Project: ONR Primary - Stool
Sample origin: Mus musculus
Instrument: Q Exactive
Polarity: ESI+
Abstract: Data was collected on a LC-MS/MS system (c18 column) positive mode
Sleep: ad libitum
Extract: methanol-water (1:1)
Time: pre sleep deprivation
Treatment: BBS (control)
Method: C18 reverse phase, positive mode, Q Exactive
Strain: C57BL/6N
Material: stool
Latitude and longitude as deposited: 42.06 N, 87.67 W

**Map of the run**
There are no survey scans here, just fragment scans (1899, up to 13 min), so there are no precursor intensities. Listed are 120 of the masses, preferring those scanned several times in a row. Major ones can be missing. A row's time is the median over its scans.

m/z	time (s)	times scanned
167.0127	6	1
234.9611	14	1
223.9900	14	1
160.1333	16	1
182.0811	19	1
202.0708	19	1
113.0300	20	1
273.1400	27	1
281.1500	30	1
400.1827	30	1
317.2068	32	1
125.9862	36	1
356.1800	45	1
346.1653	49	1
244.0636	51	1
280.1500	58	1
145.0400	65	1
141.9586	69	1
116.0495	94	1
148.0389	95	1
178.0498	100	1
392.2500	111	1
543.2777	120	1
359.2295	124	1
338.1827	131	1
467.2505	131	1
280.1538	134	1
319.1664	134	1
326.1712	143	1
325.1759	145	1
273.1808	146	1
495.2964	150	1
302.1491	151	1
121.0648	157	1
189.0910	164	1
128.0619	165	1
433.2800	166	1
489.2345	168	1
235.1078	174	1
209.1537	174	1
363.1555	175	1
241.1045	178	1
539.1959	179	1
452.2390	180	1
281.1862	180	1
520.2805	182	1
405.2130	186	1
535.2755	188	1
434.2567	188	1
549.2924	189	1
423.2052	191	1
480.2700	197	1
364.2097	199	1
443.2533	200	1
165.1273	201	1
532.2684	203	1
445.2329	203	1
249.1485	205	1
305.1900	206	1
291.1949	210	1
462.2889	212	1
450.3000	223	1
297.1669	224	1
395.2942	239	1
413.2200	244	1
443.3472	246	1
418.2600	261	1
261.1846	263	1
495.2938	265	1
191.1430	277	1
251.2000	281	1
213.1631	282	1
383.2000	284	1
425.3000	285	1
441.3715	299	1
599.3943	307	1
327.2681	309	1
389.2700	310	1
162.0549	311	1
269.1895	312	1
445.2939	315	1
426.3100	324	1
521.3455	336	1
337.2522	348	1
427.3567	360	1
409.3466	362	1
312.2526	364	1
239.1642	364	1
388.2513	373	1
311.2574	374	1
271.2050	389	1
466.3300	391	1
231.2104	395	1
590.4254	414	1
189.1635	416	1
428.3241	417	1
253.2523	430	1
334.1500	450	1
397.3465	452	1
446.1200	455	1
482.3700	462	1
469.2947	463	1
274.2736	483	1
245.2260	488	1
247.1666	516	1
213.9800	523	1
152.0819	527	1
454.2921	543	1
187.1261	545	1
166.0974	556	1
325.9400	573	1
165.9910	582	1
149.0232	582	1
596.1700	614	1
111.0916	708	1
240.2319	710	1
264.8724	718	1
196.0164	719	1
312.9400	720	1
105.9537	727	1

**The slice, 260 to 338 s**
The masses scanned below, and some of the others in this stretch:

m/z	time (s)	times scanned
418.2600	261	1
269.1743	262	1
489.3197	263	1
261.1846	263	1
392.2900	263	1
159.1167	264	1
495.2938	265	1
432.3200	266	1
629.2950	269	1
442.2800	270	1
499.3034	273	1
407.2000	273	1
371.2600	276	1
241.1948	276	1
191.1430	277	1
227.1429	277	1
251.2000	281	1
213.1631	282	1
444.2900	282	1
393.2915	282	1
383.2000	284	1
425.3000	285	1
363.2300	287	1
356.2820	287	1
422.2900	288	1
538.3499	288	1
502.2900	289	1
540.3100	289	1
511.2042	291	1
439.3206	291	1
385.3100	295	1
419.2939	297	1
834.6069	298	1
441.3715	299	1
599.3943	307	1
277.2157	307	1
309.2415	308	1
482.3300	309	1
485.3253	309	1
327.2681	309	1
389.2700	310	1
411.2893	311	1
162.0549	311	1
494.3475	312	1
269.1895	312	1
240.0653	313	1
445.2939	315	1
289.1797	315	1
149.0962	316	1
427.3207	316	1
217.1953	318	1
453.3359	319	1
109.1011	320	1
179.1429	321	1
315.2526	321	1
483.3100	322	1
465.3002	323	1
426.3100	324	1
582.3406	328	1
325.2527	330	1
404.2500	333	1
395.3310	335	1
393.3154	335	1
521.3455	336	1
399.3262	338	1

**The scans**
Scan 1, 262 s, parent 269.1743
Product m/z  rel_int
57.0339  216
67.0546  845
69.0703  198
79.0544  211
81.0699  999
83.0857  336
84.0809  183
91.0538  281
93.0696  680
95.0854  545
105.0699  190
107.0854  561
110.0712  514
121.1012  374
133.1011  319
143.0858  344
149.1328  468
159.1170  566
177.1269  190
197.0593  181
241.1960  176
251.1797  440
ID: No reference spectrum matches. No confident formula. Low-mass fragments fit 149.1328 C11H17+, 133.1011 C10H13+, 121.1012 C9H13+, 110.0712 C5H8N3+, 107.0854 C8H11+, 105.0699 C8H9+, 95.0854 C7H11+, 93.0696 C7H9+, 91.0538 C7H7+, 84.0809 C5H10N+, 83.0857 C6H11+, 81.0699 C6H9+, 79.0544 C6H7+, 69.0703 C5H9+, 67.0546 C5H7+, 57.0339 C3H5O+. Possible markers: 110.0712 (histidine immonium), 91.0538 (benzyl or tropylium), 84.0809 (lysine or pipecolate immonium).

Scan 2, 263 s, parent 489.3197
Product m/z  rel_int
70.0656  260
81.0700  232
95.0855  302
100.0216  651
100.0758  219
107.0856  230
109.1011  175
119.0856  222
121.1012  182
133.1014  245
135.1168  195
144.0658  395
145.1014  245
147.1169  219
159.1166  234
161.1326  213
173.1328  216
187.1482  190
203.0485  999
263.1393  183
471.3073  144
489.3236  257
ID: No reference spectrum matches. No confident formula. Low-mass fragments fit 173.1328 C13H17+, 161.1326 C12H17+, 159.1166 C12H15+, 147.1169 C11H15+, 145.1014 C11H13+, 144.0658 C6H10NO3+, 135.1168 C10H15+, 133.1014 C10H13+, 121.1012 C9H13+, 119.0856 C9H11+, 109.1011 C8H13+, 107.0856 C8H11+, 100.0758 C5H10NO+, 95.0855 C7H11+, 81.0700 C6H9+, 70.0656 C4H8N+. Possible markers: 70.0656 (proline immonium).

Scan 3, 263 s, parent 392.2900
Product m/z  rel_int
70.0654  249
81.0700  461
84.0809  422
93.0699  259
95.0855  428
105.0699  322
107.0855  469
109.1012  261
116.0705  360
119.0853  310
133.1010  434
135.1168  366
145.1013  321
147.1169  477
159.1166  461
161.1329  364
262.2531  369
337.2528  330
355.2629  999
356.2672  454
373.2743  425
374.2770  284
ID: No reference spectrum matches. Ranked ion formulas (unconfirmed): C22H38N3O3+ 0.90. Top candidate: [M+H]+ of C22H37N3O3. Under C22H38N3O3+: fragments: 262.2531 C18H32N+, 161.1329 C12H17+, 159.1166 C12H15+, 147.1169 C11H15+, 145.1013 C11H13+, 135.1168 C10H15+, 133.1010 C10H13+, 119.0853 C9H11+, 116.0705 C5H10NO2+, 109.1012 C8H13+, 107.0855 C8H11+, 105.0699 C8H9+, 95.0855 C7H11+, 93.0699 C7H9+, 84.0809 C5H10N+, 81.0700 C6H9+, 70.0654 C4H8N+.

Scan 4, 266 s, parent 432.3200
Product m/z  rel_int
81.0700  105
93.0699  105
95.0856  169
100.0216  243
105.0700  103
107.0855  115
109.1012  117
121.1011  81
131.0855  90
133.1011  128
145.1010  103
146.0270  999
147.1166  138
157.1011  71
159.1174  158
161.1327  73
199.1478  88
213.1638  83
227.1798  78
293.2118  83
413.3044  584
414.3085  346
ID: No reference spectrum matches. No confident formula. Mass differences fit H2O to 414.3085. Low-mass fragments fit 161.1327 C12H17+, 159.1174 C12H15+, 157.1011 C12H13+, 147.1166 C11H15+, 145.1010 C11H13+, 133.1011 C10H13+, 131.0855 C10H11+, 121.1011 C9H13+, 109.1012 C8H13+, 107.0855 C8H11+, 105.0700 C8H9+, 95.0856 C7H11+, 93.0699 C7H9+, 81.0700 C6H9+.

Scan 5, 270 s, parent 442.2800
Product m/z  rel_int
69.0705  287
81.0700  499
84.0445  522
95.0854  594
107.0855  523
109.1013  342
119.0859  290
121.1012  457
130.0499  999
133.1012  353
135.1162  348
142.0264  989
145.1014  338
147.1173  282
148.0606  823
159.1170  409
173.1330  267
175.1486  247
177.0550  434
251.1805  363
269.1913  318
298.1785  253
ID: Tentative composition C23H40NO7+.
Fragment ions:
- 298.1785 = C16H26O5+•
- 177.0550 = C10H9O3+
- 175.1486 = C13H19+
- 173.1330 = C13H17+
- 159.1170 = C12H15+
- 147.1173 = C11H15+
- 145.1014 = C11H13+
- 142.0264 = C6H6O4+•
- 135.1162 = C10H15+
- 133.1012 = C10H13+
- 121.1012 = C9H13+
- 119.0859 = C9H11+
- 109.1013 = C8H13+
- 107.0855 = C8H11+
- 95.0854 = C7H11+
- 81.0700 = C6H9+
- 69.0705 = C5H9+

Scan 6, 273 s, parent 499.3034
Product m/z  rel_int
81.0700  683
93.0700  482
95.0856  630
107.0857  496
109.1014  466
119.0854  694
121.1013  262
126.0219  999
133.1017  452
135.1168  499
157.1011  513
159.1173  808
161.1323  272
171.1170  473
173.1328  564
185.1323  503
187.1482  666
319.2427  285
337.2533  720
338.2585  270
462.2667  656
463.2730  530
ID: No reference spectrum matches. No confident formula. Low-mass fragments fit 173.1328 C13H17+, 171.1170 C13H15+, 161.1323 C12H17+, 159.1173 C12H15+, 157.1011 C12H13+, 135.1168 C10H15+, 133.1017 C10H13+, 121.1013 C9H13+, 119.0854 C9H11+, 109.1014 C8H13+, 107.0857 C8H11+, 95.0856 C7H11+, 93.0700 C7H9+, 81.0700 C6H9+.

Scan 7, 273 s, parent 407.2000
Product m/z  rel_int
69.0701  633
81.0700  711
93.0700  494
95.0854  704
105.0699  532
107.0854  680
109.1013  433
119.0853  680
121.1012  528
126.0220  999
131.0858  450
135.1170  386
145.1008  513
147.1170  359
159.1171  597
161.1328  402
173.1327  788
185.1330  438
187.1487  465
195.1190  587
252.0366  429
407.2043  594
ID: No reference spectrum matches. Ranked ion formulas (unconfirmed): C21H31N2O4S+ 0.10. Low-mass fragments fit 173.1327 C13H17+, 161.1328 C12H17+, 159.1171 C12H15+, 147.1170 C11H15+, 145.1008 C11H13+, 135.1170 C10H15+, 131.0858 C10H11+, 121.1012 C9H13+, 119.0853 C9H11+, 109.1013 C8H13+, 107.0854 C8H11+, 105.0699 C8H9+, 95.0854 C7H11+, 93.0700 C7H9+, 81.0700 C6H9+, 69.0701 C5H9+.

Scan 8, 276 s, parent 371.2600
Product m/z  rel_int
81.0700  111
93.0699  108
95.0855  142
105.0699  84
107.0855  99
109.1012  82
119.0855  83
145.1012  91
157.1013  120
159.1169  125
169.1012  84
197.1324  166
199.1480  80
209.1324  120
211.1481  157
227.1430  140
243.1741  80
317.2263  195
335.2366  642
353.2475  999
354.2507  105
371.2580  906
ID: Likely formula C24H38O5 ([M+H-2H2O]+, ion C24H35O3+). Class: Steroids and steroid derivatives.
Fragment ions:
- 371.2580 = C24H35O3+ (precursor)
- 353.2475 = C24H33O2+ (loss of H2O)
- 335.2366 = C24H31O+ (loss of 2 H2O)
- 317.2263 = C24H29+ (loss of 3 H2O)
- 243.1741 = C17H23O+
- 227.1430 = C16H19O+
- 211.1481 = C16H19+
- 209.1324 = C16H17+
- 199.1480 = C15H19+
- 197.1324 = C15H17+
- 169.1012 = C13H13+
- 159.1169 = C12H15+
- 157.1013 = C12H13+
- 145.1012 = C11H13+
- 119.0855 = C9H11+
- 109.1012 = C8H13+
- 107.0855 = C8H11+
- 105.0699 = C8H9+
- 95.0855 = C7H11+
- 93.0699 = C7H9+
- 81.0700 = C6H9+
Ranked candidates for C24H38O5 [M+H-2H2O]+:
- CC(CCC(=O)O)C1CCC2C3C(=CC(O)C12C)C1(C)CCC(O)CC1CC3O, p=12%
- CC(CCC(=O)O)C1CCC2C3C(=O)C(O)C4CC(O)CCC4(C)C3CCC12C, p=10%
- CC(CCC(=O)O)C1CCC2C3C(O)C=C4CC(O)CCC4(C)C3C(O)CC12C, p=3%
- none of these, p=75%

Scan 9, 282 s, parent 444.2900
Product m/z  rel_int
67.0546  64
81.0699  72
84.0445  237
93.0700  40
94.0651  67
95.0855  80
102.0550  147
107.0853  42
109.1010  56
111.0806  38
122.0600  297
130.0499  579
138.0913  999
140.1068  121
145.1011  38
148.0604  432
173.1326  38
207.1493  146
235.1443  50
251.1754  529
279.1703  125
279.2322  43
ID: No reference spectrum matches. No confident formula. Low-mass fragments fit 140.1068 C8H14NO+, 138.0913 C8H12NO+, 130.0499 C5H8NO3+, 122.0600 C7H8NO+, 109.1010 C8H13+, 102.0550 C4H8NO2+, 95.0855 C7H11+, 94.0651 C6H8N+, 84.0445 C4H6NO+, 81.0699 C6H9+, 67.0546 C5H7+. Possible markers: 84.0445 (glutamate or glutamine fragment).

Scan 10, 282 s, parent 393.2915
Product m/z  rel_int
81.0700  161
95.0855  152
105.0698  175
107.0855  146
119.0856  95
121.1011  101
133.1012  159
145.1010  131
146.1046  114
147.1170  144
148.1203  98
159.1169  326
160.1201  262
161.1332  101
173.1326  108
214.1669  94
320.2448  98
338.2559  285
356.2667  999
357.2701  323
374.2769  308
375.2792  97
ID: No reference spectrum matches. No confident formula. Low-mass fragments fit 173.1326 C13H17+, 161.1332 C12H17+, 159.1169 C12H15+, 147.1170 C11H15+, 145.1010 C11H13+, 133.1012 C10H13+, 121.1011 C9H13+, 119.0856 C9H11+, 107.0855 C8H11+, 105.0698 C8H9+, 95.0855 C7H11+, 81.0700 C6H9+.

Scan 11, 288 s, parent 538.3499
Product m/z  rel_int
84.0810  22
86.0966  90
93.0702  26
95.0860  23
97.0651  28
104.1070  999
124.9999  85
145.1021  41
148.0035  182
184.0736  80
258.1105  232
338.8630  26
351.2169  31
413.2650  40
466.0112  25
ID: A weak lead: LPC 18:1;O, C26H52NO8P, [M+H]+.
Fragment ions:
- 258.1105 = C8H21NO6P+
- 184.0736 = C5H15NO4P+
- 145.1021 = C11H13+
- 124.9999 = C2H6O4P+
- 104.1070 = C5H14NO+
- 86.0966 = C5H12N+

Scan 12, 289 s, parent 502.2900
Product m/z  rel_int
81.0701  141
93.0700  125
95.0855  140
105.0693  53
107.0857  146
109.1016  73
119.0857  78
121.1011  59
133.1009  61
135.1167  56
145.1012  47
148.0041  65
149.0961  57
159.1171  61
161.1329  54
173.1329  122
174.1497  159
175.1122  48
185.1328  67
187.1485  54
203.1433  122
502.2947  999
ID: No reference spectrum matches. No confident formula. Low-mass fragments fit 173.1329 C13H17+, 161.1329 C12H17+, 159.1171 C12H15+, 149.0961 C10H13O+, 145.1012 C11H13+, 135.1167 C10H15+, 133.1009 C10H13+, 121.1011 C9H13+, 119.0857 C9H11+, 109.1016 C8H13+, 107.0857 C8H11+, 105.0693 C8H9+, 95.0855 C7H11+, 93.0700 C7H9+, 81.0701 C6H9+.

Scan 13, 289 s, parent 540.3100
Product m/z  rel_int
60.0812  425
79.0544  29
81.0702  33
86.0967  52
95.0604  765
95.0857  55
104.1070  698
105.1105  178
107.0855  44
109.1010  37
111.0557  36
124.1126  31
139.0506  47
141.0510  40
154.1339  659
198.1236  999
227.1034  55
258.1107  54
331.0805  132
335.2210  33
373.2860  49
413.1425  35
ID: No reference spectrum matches. No confident formula. Low-mass fragments fit 154.1339 C8H16N3+, 104.1070 C5H14NO+, 95.0857 C7H11+, 95.0604 C5H7N2+, 86.0967 C5H12N+, 60.0812 C3H10N+. Possible markers: 104.1070 (choline).

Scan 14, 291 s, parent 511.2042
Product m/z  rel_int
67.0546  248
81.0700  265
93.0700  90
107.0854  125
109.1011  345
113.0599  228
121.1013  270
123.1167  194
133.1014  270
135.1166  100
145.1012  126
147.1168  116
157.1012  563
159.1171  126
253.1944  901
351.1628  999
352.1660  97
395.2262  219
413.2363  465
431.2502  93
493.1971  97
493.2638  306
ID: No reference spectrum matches. Ranked ion formulas (unconfirmed): C23H35N4O5S2+ 0.21. Low-mass fragments fit 159.1171 C12H15+, 157.1012 C12H13+, 147.1168 C11H15+, 145.1012 C11H13+, 135.1166 C10H15+, 133.1014 C10H13+, 123.1167 C9H15+, 121.1013 C9H13+, 113.0599 C6H9O2+, 109.1011 C8H13+, 107.0854 C8H11+, 93.0700 C7H9+, 81.0700 C6H9+, 67.0546 C5H7+.

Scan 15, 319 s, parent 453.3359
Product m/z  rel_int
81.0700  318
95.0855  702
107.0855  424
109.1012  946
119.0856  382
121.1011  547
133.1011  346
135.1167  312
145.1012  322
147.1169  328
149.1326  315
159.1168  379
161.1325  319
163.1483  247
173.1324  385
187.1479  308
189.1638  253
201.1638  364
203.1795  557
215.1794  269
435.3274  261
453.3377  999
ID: Composition C30H45O3+; not identified further.
Fragment ions:
- 453.3377 = C30H45O3+ (precursor)
- 435.3274 = C30H43O2+ (loss of H2O)
- 215.1794 = C16H23+
- 203.1795 = C15H23+
- 201.1638 = C15H21+
- 189.1638 = C14H21+
- 187.1479 = C14H19+
- 173.1324 = C13H17+
- 163.1483 = C12H19+
- 161.1325 = C12H17+
- 159.1168 = C12H15+
- 149.1326 = C11H17+
- 147.1169 = C11H15+
- 145.1012 = C11H13+
- 135.1167 = C10H15+
- 133.1011 = C10H13+
- 121.1011 = C9H13+
- 119.0856 = C9H11+
- 109.1012 = C8H13+
- 107.0855 = C8H11+
- 95.0855 = C7H11+
- 81.0700 = C6H9+

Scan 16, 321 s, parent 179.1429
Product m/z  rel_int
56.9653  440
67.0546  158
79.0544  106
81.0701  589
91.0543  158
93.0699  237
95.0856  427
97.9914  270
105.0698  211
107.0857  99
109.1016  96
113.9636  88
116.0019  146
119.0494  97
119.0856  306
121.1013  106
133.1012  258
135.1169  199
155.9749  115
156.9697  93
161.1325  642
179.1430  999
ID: Composition C12H19O+; not identified further.
Fragment ions:
- 179.1430 = C12H19O+ (precursor)
- 161.1325 = C12H17+ (loss of H2O)
- 135.1169 = C10H15+ (loss of C2H4O)
- 133.1012 = C10H13+ (loss of C2H6O)
- 121.1013 = C9H13+ (loss of C3H6O)
- 119.0856 = C9H11+ (loss of C3H8O)
- 109.1016 = C8H13+ (loss of C4H6O)
- 107.0857 = C8H11+ (loss of C4H8O)
- 105.0698 = C8H9+ (loss of C4H10O)
- 95.0856 = C7H11+ (loss of C5H8O)
- 93.0699 = C7H9+ (loss of C5H10O)
- 91.0543 = C7H7+ (loss of C5H12O)
- 81.0701 = C6H9+ (loss of C6H10O)
- 79.0544 = C6H7+
- 67.0546 = C5H7+

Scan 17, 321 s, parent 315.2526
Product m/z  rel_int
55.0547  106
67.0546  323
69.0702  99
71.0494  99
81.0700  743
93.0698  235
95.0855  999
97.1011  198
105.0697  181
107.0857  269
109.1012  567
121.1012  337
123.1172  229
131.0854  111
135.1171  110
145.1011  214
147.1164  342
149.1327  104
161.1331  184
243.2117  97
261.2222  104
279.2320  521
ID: Likely formula C18H34O4 ([M+H]+, ion C18H35O4+). Class: Fatty Acyls.
Fragment ions:
- 279.2320 = C18H31O2+ (loss of 2 H2O)
- 261.2222 = C18H29O+ (loss of 3 H2O)
- 243.2117 = C18H27+
- 161.1331 = C12H17+
- 149.1327 = C11H17+
- 147.1164 = C11H15+
- 145.1011 = C11H13+
- 135.1171 = C10H15+
- 131.0854 = C10H11+
- 123.1172 = C9H15+
- 121.1012 = C9H13+
- 109.1012 = C8H13+
- 107.0857 = C8H11+
- 105.0697 = C8H9+
- 97.1011 = C7H13+
- 95.0855 = C7H11+
- 93.0698 = C7H9+
- 81.0700 = C6H9+
- 71.0494 = C4H7O+
- 69.0702 = C5H9+
- 67.0546 = C5H7+
- 55.0547 = C4H7+

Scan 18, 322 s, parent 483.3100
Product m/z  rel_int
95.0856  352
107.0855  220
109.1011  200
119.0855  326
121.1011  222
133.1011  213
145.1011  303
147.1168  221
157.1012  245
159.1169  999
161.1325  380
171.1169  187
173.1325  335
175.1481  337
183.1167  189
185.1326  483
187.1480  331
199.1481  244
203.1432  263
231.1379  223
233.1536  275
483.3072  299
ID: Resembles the [M+H-H2O]+ spectrum of Arjungenin (CC1(C)CCC2(C(=O)O)CCC3(C)C(=CCC4C5(C)CC(O)C(O)C(C)(CO)C5CCC43C)C2C1O, m/z 487.3418); the precursor differs by -H4. Ion formula C30H43O5+. The formula is firmer than the structure.
Fragment ions:
- 483.3072 = C30H43O5+ (precursor)
- 231.1379 = C15H19O2+
- 199.1481 = C15H19+
- 187.1480 = C14H19+
- 185.1326 = C14H17+
- 183.1167 = C14H15+
- 175.1481 = C13H19+
- 173.1325 = C13H17+
- 171.1169 = C13H15+
- 161.1325 = C12H17+
- 159.1169 = C12H15+
- 157.1012 = C12H13+
- 147.1168 = C11H15+
- 145.1011 = C11H13+
- 133.1011 = C10H13+
- 121.1011 = C9H13+
- 119.0855 = C9H11+
- 109.1011 = C8H13+
- 95.0856 = C7H11+

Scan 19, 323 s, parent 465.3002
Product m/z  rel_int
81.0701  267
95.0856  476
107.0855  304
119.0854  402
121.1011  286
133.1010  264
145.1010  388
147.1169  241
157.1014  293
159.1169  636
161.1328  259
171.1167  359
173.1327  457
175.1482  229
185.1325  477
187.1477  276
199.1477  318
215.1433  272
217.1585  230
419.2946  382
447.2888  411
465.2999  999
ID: Composition C30H41O4+; not identified further.
Fragment ions:
- 465.2999 = C30H41O4+ (precursor)
- 447.2888 = C30H39O3+ (loss of H2O)
- 419.2946 = C29H39O2+ (loss of CH2O2)
- 217.1585 = C15H21O+
- 215.1433 = C15H19O+
- 199.1477 = C15H19+
- 187.1477 = C14H19+
- 185.1325 = C14H17+
- 175.1482 = C13H19+
- 173.1327 = C13H17+
- 171.1167 = C13H15+
- 161.1328 = C12H17+
- 159.1169 = C12H15+
- 157.1014 = C12H13+
- 147.1169 = C11H15+
- 145.1010 = C11H13+
- 133.1010 = C10H13+
- 121.1011 = C9H13+
- 119.0854 = C9H11+
- 107.0855 = C8H11+
- 95.0856 = C7H11+
- 81.0701 = C6H9+

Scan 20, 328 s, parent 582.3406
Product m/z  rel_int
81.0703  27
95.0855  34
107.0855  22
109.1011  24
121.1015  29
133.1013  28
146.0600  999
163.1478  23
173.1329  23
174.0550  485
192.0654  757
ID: Composition C34H48NO7+; not identified further. Class: Steroids and steroid derivatives.
Fragment ions:
- 192.0654 = C10H10NO3+
- 174.0550 = C10H8NO2+
- 146.0600 = C9H8NO+

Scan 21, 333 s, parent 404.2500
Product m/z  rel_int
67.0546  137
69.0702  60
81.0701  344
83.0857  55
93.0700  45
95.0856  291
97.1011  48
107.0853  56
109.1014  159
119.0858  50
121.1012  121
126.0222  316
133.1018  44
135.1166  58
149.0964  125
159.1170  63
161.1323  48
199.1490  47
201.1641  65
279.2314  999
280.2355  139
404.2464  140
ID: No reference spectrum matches. No confident formula. Low-mass fragments fit 159.1170 C12H15+, 149.0964 C10H13O+, 135.1166 C10H15+, 121.1012 C9H13+, 119.0858 C9H11+, 109.1014 C8H13+, 107.0853 C8H11+, 95.0856 C7H11+, 83.0857 C6H11+, 81.0701 C6H9+, 69.0702 C5H9+, 67.0546 C5H7+.

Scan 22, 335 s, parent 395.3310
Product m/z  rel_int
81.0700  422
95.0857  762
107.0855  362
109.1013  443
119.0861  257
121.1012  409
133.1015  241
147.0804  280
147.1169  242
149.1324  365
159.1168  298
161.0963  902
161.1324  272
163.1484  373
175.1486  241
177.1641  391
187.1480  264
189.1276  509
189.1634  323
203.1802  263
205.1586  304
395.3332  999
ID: Tentative composition C28H43O+.
Fragment ions:
- 395.3332 = C28H43O+ (precursor)
- 205.1586 = C14H21O+
- 203.1802 = C15H23+
- 189.1634 = C14H21+
- 189.1276 = C13H17O+
- 187.1480 = C14H19+
- 177.1641 = C13H21+
- 175.1486 = C13H19+
- 163.1484 = C12H19+
- 161.1324 = C12H17+
- 161.0963 = C11H13O+
- 159.1168 = C12H15+
- 149.1324 = C11H17+
- 147.1169 = C11H15+
- 147.0804 = C10H11O+
- 133.1015 = C10H13+
- 121.1012 = C9H13+
- 119.0861 = C9H11+
- 109.1013 = C8H13+
- 107.0855 = C8H11+
- 95.0857 = C7H11+
- 81.0700 = C6H9+

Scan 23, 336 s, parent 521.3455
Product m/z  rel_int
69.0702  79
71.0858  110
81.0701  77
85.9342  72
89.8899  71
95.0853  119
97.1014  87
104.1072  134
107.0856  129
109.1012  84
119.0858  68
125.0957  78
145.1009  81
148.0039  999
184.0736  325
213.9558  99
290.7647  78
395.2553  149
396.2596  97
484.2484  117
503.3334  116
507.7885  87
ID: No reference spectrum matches. No confident formula. Low-mass fragments fit 145.1009 C11H13+, 119.0858 C9H11+, 109.1012 C8H13+, 107.0856 C8H11+, 104.1072 C5H14NO+, 97.1014 C7H13+, 95.0853 C7H11+, 81.0701 C6H9+, 71.0858 C5H11+, 69.0702 C5H9+.

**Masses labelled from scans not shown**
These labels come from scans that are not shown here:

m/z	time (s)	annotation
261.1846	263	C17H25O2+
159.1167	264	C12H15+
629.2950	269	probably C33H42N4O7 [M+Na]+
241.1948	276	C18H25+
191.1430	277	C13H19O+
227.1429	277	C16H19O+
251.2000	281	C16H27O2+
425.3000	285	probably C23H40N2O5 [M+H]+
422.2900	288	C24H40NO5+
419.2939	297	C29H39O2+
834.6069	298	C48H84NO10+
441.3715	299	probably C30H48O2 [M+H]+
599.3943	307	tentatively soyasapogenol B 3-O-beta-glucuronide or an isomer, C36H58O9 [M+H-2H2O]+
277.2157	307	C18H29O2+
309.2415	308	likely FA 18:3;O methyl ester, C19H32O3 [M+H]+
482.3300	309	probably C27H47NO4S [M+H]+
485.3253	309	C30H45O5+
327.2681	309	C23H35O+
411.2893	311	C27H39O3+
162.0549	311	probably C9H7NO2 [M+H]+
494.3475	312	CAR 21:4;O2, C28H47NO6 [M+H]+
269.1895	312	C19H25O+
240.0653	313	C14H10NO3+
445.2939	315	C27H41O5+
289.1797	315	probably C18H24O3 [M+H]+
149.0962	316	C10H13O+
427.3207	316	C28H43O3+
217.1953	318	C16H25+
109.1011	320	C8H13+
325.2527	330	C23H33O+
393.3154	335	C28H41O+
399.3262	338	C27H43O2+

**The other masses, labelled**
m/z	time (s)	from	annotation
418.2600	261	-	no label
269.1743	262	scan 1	no label
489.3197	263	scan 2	no label
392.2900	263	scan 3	no label
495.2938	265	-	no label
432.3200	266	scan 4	no label
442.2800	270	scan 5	tentatively C23H40NO7+
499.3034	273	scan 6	no label
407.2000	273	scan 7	no label
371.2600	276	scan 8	probably C24H38O5 [M+H-2H2O]+
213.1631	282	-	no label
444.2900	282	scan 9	no label
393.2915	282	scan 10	no label
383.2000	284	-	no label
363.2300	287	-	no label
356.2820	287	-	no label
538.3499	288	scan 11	tentatively LPC 18:1;O, C26H52NO8P [M+H]+
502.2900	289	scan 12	no label
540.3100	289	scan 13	no label
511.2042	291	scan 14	no label
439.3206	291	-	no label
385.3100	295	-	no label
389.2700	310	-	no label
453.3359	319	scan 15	C30H45O3+
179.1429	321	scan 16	C12H19O+
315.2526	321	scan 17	probably C18H34O4 [M+H]+
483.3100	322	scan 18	C30H43O5+
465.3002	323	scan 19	C30H41O4+
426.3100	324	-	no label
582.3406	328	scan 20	C34H48NO7+
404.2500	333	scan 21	no label
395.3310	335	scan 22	tentatively C28H43O+
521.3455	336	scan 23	no label